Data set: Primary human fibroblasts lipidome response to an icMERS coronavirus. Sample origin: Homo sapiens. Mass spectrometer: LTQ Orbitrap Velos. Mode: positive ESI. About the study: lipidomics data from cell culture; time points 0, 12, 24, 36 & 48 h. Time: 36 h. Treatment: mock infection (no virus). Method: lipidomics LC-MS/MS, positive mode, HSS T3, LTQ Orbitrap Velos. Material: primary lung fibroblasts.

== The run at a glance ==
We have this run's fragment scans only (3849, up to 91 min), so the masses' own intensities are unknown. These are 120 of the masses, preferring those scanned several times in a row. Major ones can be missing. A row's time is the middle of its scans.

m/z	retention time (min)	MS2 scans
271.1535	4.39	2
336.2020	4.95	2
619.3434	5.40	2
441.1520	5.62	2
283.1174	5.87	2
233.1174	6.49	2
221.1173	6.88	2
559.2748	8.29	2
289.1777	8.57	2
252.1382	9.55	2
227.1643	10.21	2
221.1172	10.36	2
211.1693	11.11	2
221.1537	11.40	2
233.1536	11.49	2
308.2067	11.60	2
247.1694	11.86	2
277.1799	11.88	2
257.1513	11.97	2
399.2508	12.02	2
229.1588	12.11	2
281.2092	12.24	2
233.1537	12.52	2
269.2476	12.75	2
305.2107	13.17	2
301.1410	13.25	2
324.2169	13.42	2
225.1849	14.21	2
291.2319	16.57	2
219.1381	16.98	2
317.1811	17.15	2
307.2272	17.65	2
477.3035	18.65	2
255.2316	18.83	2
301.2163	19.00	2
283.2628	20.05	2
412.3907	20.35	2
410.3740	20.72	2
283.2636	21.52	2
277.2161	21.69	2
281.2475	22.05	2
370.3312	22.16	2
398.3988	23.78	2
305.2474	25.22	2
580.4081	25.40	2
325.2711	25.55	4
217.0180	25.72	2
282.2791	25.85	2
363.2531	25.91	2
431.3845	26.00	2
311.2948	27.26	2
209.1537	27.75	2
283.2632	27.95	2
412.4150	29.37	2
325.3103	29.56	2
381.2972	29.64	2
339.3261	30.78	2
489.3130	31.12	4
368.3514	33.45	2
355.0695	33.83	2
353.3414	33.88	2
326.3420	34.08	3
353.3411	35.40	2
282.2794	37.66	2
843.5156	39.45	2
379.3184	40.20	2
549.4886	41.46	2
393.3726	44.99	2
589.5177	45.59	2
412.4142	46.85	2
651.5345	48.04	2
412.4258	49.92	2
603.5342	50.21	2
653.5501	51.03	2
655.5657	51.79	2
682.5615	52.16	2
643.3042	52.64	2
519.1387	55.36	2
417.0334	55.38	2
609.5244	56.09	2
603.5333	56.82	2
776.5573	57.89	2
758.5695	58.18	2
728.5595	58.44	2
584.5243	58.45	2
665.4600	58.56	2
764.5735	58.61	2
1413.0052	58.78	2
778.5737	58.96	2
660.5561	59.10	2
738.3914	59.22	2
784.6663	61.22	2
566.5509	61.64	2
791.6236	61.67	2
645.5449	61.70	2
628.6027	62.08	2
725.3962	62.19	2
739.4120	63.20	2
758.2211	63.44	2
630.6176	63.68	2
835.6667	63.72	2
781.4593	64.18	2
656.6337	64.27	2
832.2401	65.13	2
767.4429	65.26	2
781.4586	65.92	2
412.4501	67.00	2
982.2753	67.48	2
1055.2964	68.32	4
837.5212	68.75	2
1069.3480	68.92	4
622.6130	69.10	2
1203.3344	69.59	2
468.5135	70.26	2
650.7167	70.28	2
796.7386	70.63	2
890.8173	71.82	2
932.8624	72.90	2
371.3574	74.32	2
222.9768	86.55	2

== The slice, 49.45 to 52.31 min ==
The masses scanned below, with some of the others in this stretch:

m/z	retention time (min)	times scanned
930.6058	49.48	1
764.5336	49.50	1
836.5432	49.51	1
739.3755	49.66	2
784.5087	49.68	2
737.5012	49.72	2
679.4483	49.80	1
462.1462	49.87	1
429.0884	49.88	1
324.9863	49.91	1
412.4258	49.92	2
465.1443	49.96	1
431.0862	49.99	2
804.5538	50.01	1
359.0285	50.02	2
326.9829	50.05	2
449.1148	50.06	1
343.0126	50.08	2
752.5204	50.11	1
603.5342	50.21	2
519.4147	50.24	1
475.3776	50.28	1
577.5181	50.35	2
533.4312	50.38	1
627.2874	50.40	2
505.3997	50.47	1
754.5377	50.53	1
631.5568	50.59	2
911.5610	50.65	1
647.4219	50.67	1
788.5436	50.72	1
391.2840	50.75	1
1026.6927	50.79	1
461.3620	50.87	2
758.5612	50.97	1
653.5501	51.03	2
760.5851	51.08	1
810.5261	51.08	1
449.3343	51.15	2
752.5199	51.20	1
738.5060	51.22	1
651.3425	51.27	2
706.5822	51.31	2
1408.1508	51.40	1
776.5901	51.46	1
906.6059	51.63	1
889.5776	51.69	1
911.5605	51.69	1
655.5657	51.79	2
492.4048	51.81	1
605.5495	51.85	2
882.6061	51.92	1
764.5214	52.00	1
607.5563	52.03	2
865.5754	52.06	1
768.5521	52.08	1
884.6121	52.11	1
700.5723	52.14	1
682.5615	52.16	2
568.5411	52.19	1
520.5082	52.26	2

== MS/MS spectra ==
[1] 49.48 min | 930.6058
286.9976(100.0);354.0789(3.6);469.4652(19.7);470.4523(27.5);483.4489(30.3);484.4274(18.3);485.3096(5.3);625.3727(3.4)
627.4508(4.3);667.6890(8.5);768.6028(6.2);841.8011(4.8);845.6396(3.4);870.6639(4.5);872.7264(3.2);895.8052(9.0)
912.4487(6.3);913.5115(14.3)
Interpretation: Tentatively the lipid PI 40:5 (C49H85O13P, [M+NH4]+). A better scan would help confirm this.
Assigned peaks: 485.3096: C26H45O8+; 469.4652: C33H59N+•

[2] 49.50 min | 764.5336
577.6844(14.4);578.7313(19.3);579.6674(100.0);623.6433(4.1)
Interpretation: Best ion formula, uncertain: C40H77NO10P+. What was isolated is the M+2 isotope of that ion.

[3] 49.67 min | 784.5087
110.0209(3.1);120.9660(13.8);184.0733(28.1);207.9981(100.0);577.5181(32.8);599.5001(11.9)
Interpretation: Best ion formula, uncertain: C40H76NNaO10P+. Likely class: Glycerophospholipids.
Assigned peaks: 599.5001: C37H68NaO4+ (loss of C3H8NO6P); 207.9981: C3H8NNaO6P+

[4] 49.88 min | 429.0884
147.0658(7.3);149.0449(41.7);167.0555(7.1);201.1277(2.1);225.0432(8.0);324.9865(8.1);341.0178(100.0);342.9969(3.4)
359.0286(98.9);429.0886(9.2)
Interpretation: Reads as siloxane background ion.

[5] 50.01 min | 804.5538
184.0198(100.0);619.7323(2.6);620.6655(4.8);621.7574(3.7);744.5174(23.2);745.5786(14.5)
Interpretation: Best ion formula, uncertain: C46H79NO8P+. A better scan would help confirm this.

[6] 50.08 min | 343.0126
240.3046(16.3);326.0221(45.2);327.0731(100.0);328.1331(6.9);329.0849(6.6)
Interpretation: Reads as inorganic or metal-containing ion. A better scan would help confirm this.

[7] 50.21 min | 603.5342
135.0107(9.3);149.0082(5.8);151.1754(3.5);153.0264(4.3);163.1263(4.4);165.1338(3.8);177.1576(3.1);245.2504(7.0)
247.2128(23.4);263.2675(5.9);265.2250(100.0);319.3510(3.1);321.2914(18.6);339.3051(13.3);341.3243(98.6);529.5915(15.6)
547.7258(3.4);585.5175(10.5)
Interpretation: Best ion formula, uncertain: C39H71O4+. A better scan would help confirm this. Some main peaks are unassigned, so the spectrum may be mixed.

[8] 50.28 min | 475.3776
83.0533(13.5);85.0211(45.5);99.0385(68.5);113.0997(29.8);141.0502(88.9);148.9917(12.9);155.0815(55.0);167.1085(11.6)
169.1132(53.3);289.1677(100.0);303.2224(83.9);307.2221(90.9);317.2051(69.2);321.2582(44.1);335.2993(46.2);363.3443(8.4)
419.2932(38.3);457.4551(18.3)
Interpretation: Composition C30H51O4+; not identified further. A better scan would help confirm this. Some main peaks are unassigned, so the spectrum may be mixed.

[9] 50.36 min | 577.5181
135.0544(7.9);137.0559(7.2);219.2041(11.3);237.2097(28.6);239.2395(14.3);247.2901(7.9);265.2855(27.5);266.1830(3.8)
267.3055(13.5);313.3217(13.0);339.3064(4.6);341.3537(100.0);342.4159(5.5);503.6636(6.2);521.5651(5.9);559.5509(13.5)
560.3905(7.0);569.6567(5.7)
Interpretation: Composition C37H69O4+; not identified further. A better scan would help confirm this. Some main peaks are unassigned, so the spectrum may be mixed.

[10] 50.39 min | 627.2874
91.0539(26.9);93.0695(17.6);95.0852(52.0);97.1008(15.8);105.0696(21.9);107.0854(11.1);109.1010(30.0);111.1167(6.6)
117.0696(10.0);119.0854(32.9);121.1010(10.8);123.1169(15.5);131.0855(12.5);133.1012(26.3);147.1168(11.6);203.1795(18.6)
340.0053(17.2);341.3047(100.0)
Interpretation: Ranked ion formulas (unconfirmed): C27H47O16+, score 0.50. If right, neutral C27H46O16, [M+H]+. If C27H47O16+: assigned product ions: 341.3047 C21H41O3+, 203.1795 C15H23+, 147.1168 C11H15+, 133.1012 C10H13+, 131.0855 C10H11+, 123.1169 C9H15+, 121.1010 C9H13+, 119.0854 C9H11+, 117.0696 C9H9+, 111.1167 C8H15+, 109.1010 C8H13+, 107.0854 C8H11+, 105.0696 C8H9+, 97.1008 C7H13+, 95.0852 C7H11+, 93.0695 C7H9+, 91.0539 C7H7+.

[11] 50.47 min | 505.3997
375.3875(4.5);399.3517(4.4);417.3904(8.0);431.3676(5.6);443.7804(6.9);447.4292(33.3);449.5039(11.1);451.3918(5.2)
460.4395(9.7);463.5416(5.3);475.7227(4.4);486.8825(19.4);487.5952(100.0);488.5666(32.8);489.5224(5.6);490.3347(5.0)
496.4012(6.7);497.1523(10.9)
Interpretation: Composition C30H53N2O4+; not identified further. A better scan would help confirm this. Some main peaks are unassigned, so the spectrum may be mixed.

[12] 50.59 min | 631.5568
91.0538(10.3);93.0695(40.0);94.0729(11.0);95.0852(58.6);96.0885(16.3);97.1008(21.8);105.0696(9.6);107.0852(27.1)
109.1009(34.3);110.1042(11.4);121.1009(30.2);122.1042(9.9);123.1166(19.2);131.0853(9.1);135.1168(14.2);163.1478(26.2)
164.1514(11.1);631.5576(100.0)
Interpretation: Low-mass fragments fit 163.1478 C12H19+, 135.1168 C10H15+, 131.0853 C10H11+, 123.1166 C9H15+, 121.1009 C9H13+, 109.1009 C8H13+, 107.0852 C8H11+, 105.0696 C8H9+, 97.1008 C7H13+, 95.0852 C7H11+, 93.0695 C7H9+, 91.0538 C7H7+. Possible markers: 91.0538 (benzyl or tropylium). Ranked ion formulas (unconfirmed): C41H76O2P+, score 0.85. If right, neutral C41H75O2P, [M+H]+.

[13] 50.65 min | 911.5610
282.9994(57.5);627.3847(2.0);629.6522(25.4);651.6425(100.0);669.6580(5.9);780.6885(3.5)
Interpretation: C47H85NaO13P+; most likely C47H85O13P as [M+Na]+. No structure assigned. A better scan would help confirm this.

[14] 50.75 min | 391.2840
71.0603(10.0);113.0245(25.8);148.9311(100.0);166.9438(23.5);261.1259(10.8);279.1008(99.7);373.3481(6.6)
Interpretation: Best ion formula, uncertain: C24H39O4+. A better scan would help confirm this. Some main peaks are unassigned, so the spectrum may be mixed.

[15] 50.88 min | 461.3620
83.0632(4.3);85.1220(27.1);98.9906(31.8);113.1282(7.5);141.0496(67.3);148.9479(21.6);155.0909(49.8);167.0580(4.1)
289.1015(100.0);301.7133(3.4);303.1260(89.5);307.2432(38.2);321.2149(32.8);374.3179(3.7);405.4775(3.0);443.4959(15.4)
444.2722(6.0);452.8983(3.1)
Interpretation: Composition C29H49O4+; not identified further. A better scan would help confirm this. Some main peaks are unassigned, so the spectrum may be mixed.

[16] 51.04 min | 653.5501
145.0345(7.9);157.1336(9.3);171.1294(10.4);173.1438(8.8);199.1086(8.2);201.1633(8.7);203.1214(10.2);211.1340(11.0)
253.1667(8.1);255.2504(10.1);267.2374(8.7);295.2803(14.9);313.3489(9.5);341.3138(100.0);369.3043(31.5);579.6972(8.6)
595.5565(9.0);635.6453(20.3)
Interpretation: Composition C43H73O4+; not identified further. A better scan would help confirm this. Some main peaks are unassigned, so the spectrum may be mixed.

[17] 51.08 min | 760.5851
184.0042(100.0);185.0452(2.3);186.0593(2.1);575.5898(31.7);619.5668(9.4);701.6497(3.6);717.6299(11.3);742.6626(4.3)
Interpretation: Best ion formula, uncertain: C42H83NO8P+. A better scan would help confirm this.

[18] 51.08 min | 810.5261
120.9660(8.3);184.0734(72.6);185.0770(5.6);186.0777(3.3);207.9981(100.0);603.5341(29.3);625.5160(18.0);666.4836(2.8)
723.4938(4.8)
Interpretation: Likely the lipid PS 36:2 (C42H78NO10P, [M+Na]+). Another ion of the same compound would help confirm this.
Assigned peaks: 207.9981: C3H8NNaO6P+

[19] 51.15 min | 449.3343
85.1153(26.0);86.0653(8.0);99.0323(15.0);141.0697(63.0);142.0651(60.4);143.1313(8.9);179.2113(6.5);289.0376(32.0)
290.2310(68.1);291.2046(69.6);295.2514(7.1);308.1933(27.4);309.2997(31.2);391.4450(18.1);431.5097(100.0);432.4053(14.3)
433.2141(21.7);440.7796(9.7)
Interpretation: Low-mass fragments fit 142.0651 C10H8N+, 141.0697 C11H9+.

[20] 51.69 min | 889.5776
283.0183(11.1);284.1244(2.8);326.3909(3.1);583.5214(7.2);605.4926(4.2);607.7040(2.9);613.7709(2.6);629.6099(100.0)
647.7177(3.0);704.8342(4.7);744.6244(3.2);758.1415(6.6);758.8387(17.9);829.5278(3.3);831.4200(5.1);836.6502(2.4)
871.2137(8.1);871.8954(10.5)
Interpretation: Tentatively the lipid PI 36:0 (C45H87O13P, [M+Na]+).
Assigned peaks: 605.4926: C34H70O6P+; 283.0183: C6H13NaO9P+

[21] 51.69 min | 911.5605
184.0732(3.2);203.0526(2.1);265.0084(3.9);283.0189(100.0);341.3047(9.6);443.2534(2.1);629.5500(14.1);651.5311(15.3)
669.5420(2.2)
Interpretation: Elutes with scan 20, and together they fit one molecule, C45H87O13P, as [M+Na]+ there and [M+2Na-H]+ here. Without that clue: Lipid PI 38:3 (C47H85O13P, [M+Na]+); chains and positions are not fixed.
Assigned peaks: 341.3047: C21H41O3+; 283.0189: C6H13NaO9P+

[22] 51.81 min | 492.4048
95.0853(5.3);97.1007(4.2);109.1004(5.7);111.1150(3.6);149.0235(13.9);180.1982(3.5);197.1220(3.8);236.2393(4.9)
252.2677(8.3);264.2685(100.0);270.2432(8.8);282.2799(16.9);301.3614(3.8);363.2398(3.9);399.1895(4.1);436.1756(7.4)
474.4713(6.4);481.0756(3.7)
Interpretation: Ranked ion formulas (unconfirmed): C30H54NO4+, score 0.84. If right, neutral C30H53NO4, [M+H]+. If C30H54NO4+: assigned product ions: 282.2799 C18H36NO+, 270.2432 C16H32NO2+, 264.2685 C18H34N+, 252.2677 C17H34N+, 149.0235 C8H5O3+, 109.1004 C8H13+, 97.1007 C7H13+, 95.0853 C7H11+.

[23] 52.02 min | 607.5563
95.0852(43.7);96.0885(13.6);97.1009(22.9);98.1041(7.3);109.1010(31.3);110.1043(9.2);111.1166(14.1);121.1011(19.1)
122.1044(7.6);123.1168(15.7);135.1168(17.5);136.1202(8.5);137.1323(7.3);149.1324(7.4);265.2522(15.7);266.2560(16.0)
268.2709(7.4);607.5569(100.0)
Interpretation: Low-mass fragments fit 149.1324 C11H17+, 137.1323 C10H17+, 135.1168 C10H15+, 123.1168 C9H15+, 121.1011 C9H13+, 111.1166 C8H15+, 109.1010 C8H13+, 97.1009 C7H13+, 95.0852 C7H11+. Ranked ion formulas (unconfirmed): C41H71N2O+, score 0.12.

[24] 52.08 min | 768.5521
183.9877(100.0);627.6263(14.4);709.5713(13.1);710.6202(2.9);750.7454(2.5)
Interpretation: Best ion formula, uncertain: C43H79NO8P+.

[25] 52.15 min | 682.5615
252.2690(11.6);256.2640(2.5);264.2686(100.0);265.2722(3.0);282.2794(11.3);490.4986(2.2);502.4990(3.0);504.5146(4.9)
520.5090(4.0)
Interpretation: Tentatively the lipid HexCer 34:1;O2 (C40H77NO8, [M+H-H2O]+).
Assigned peaks: 520.5090: C34H66NO2+ (loss of C6H10O5); 504.5146: C34H66NO+ (loss of C6H10O6); 282.2794: C18H36NO+; 264.2686: C18H34N+; 252.2690: C17H34N+

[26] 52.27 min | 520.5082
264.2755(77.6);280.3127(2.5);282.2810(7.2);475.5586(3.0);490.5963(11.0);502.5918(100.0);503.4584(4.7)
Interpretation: Composition C34H66NO2+; not identified further. Some main peaks are unassigned, so the spectrum may be mixed.

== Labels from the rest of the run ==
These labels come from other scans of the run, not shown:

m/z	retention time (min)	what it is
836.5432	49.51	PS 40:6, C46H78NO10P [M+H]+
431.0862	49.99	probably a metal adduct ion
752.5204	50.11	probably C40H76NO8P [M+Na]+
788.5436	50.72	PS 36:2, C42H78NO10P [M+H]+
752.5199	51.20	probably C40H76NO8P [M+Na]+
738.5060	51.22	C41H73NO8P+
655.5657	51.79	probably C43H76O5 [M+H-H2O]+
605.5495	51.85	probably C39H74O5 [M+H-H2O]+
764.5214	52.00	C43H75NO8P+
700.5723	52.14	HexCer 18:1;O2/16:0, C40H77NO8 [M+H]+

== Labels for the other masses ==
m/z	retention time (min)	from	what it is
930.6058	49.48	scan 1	tentatively PI 40:5, C49H85O13P [M+NH4]+
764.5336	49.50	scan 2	perhaps an isotope peak of C40H77NO10P+
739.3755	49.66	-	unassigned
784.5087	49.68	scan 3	tentatively C40H76NNaO10P+
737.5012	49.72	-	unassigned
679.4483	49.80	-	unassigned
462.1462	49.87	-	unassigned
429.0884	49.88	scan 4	probably a siloxane background ion
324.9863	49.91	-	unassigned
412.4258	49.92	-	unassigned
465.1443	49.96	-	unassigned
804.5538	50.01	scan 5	tentatively C46H79NO8P+
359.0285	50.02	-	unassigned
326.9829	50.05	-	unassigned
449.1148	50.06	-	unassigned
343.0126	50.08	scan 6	probably an inorganic or metal-containing ion
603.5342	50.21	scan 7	tentatively C39H71O4+ (the spectrum may be mixed)
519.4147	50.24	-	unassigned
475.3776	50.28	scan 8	probably C30H51O4+ (the spectrum may be mixed)
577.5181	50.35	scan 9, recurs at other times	probably C37H69O4+ (the spectrum may be mixed) (perhaps background, or a peak's tail)
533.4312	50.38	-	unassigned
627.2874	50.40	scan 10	unassigned
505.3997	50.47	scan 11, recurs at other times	probably C30H53N2O4+ (the spectrum may be mixed) (perhaps background, or a peak's tail)
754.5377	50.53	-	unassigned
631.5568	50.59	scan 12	unassigned
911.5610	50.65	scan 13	probably C47H85O13P [M+Na]+
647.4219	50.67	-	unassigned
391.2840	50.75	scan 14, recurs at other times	tentatively C24H39O4+ (the spectrum may be mixed) (perhaps background, or a peak's tail)
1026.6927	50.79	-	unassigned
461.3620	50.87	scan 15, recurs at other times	probably C29H49O4+ (the spectrum may be mixed) (perhaps background, or a peak's tail)
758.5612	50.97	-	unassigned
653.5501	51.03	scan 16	probably C43H73O4+ (the spectrum may be mixed)
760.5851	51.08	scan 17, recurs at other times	tentatively C42H83NO8P+ (perhaps background, or a peak's tail)
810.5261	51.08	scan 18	likely PS 36:2, C42H78NO10P [M+Na]+
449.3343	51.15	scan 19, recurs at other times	unassigned (perhaps background, or a peak's tail)
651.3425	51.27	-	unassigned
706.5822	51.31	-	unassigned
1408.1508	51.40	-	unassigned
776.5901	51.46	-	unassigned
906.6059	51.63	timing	probably [M+NH4]+ of the molecule that gives 911.5605 (PI 38:3)
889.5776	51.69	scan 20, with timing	tentatively PI 36:0, C45H87O13P [M+Na]+, though it may just be [M+H]+ of the molecule that gives 911.5605 (PI 38:3)
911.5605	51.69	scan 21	PI 38:3, C47H85O13P [M+Na]+
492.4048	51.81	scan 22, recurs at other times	unassigned (perhaps background, or a peak's tail)
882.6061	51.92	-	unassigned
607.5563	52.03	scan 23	unassigned
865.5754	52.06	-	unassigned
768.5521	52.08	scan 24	tentatively C43H79NO8P+
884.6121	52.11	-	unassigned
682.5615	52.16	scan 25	tentatively HexCer 34:1;O2, C40H77NO8 [M+H-H2O]+
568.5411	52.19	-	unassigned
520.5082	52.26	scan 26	probably C34H66NO2+ (the spectrum may be mixed)

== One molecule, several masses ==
- At 51.69 min, 2 masses probably come from one molecule, PI 38:3 (C47H85O13P): 911.5605 [M+Na]+ and 906.6059 [M+NH4]+.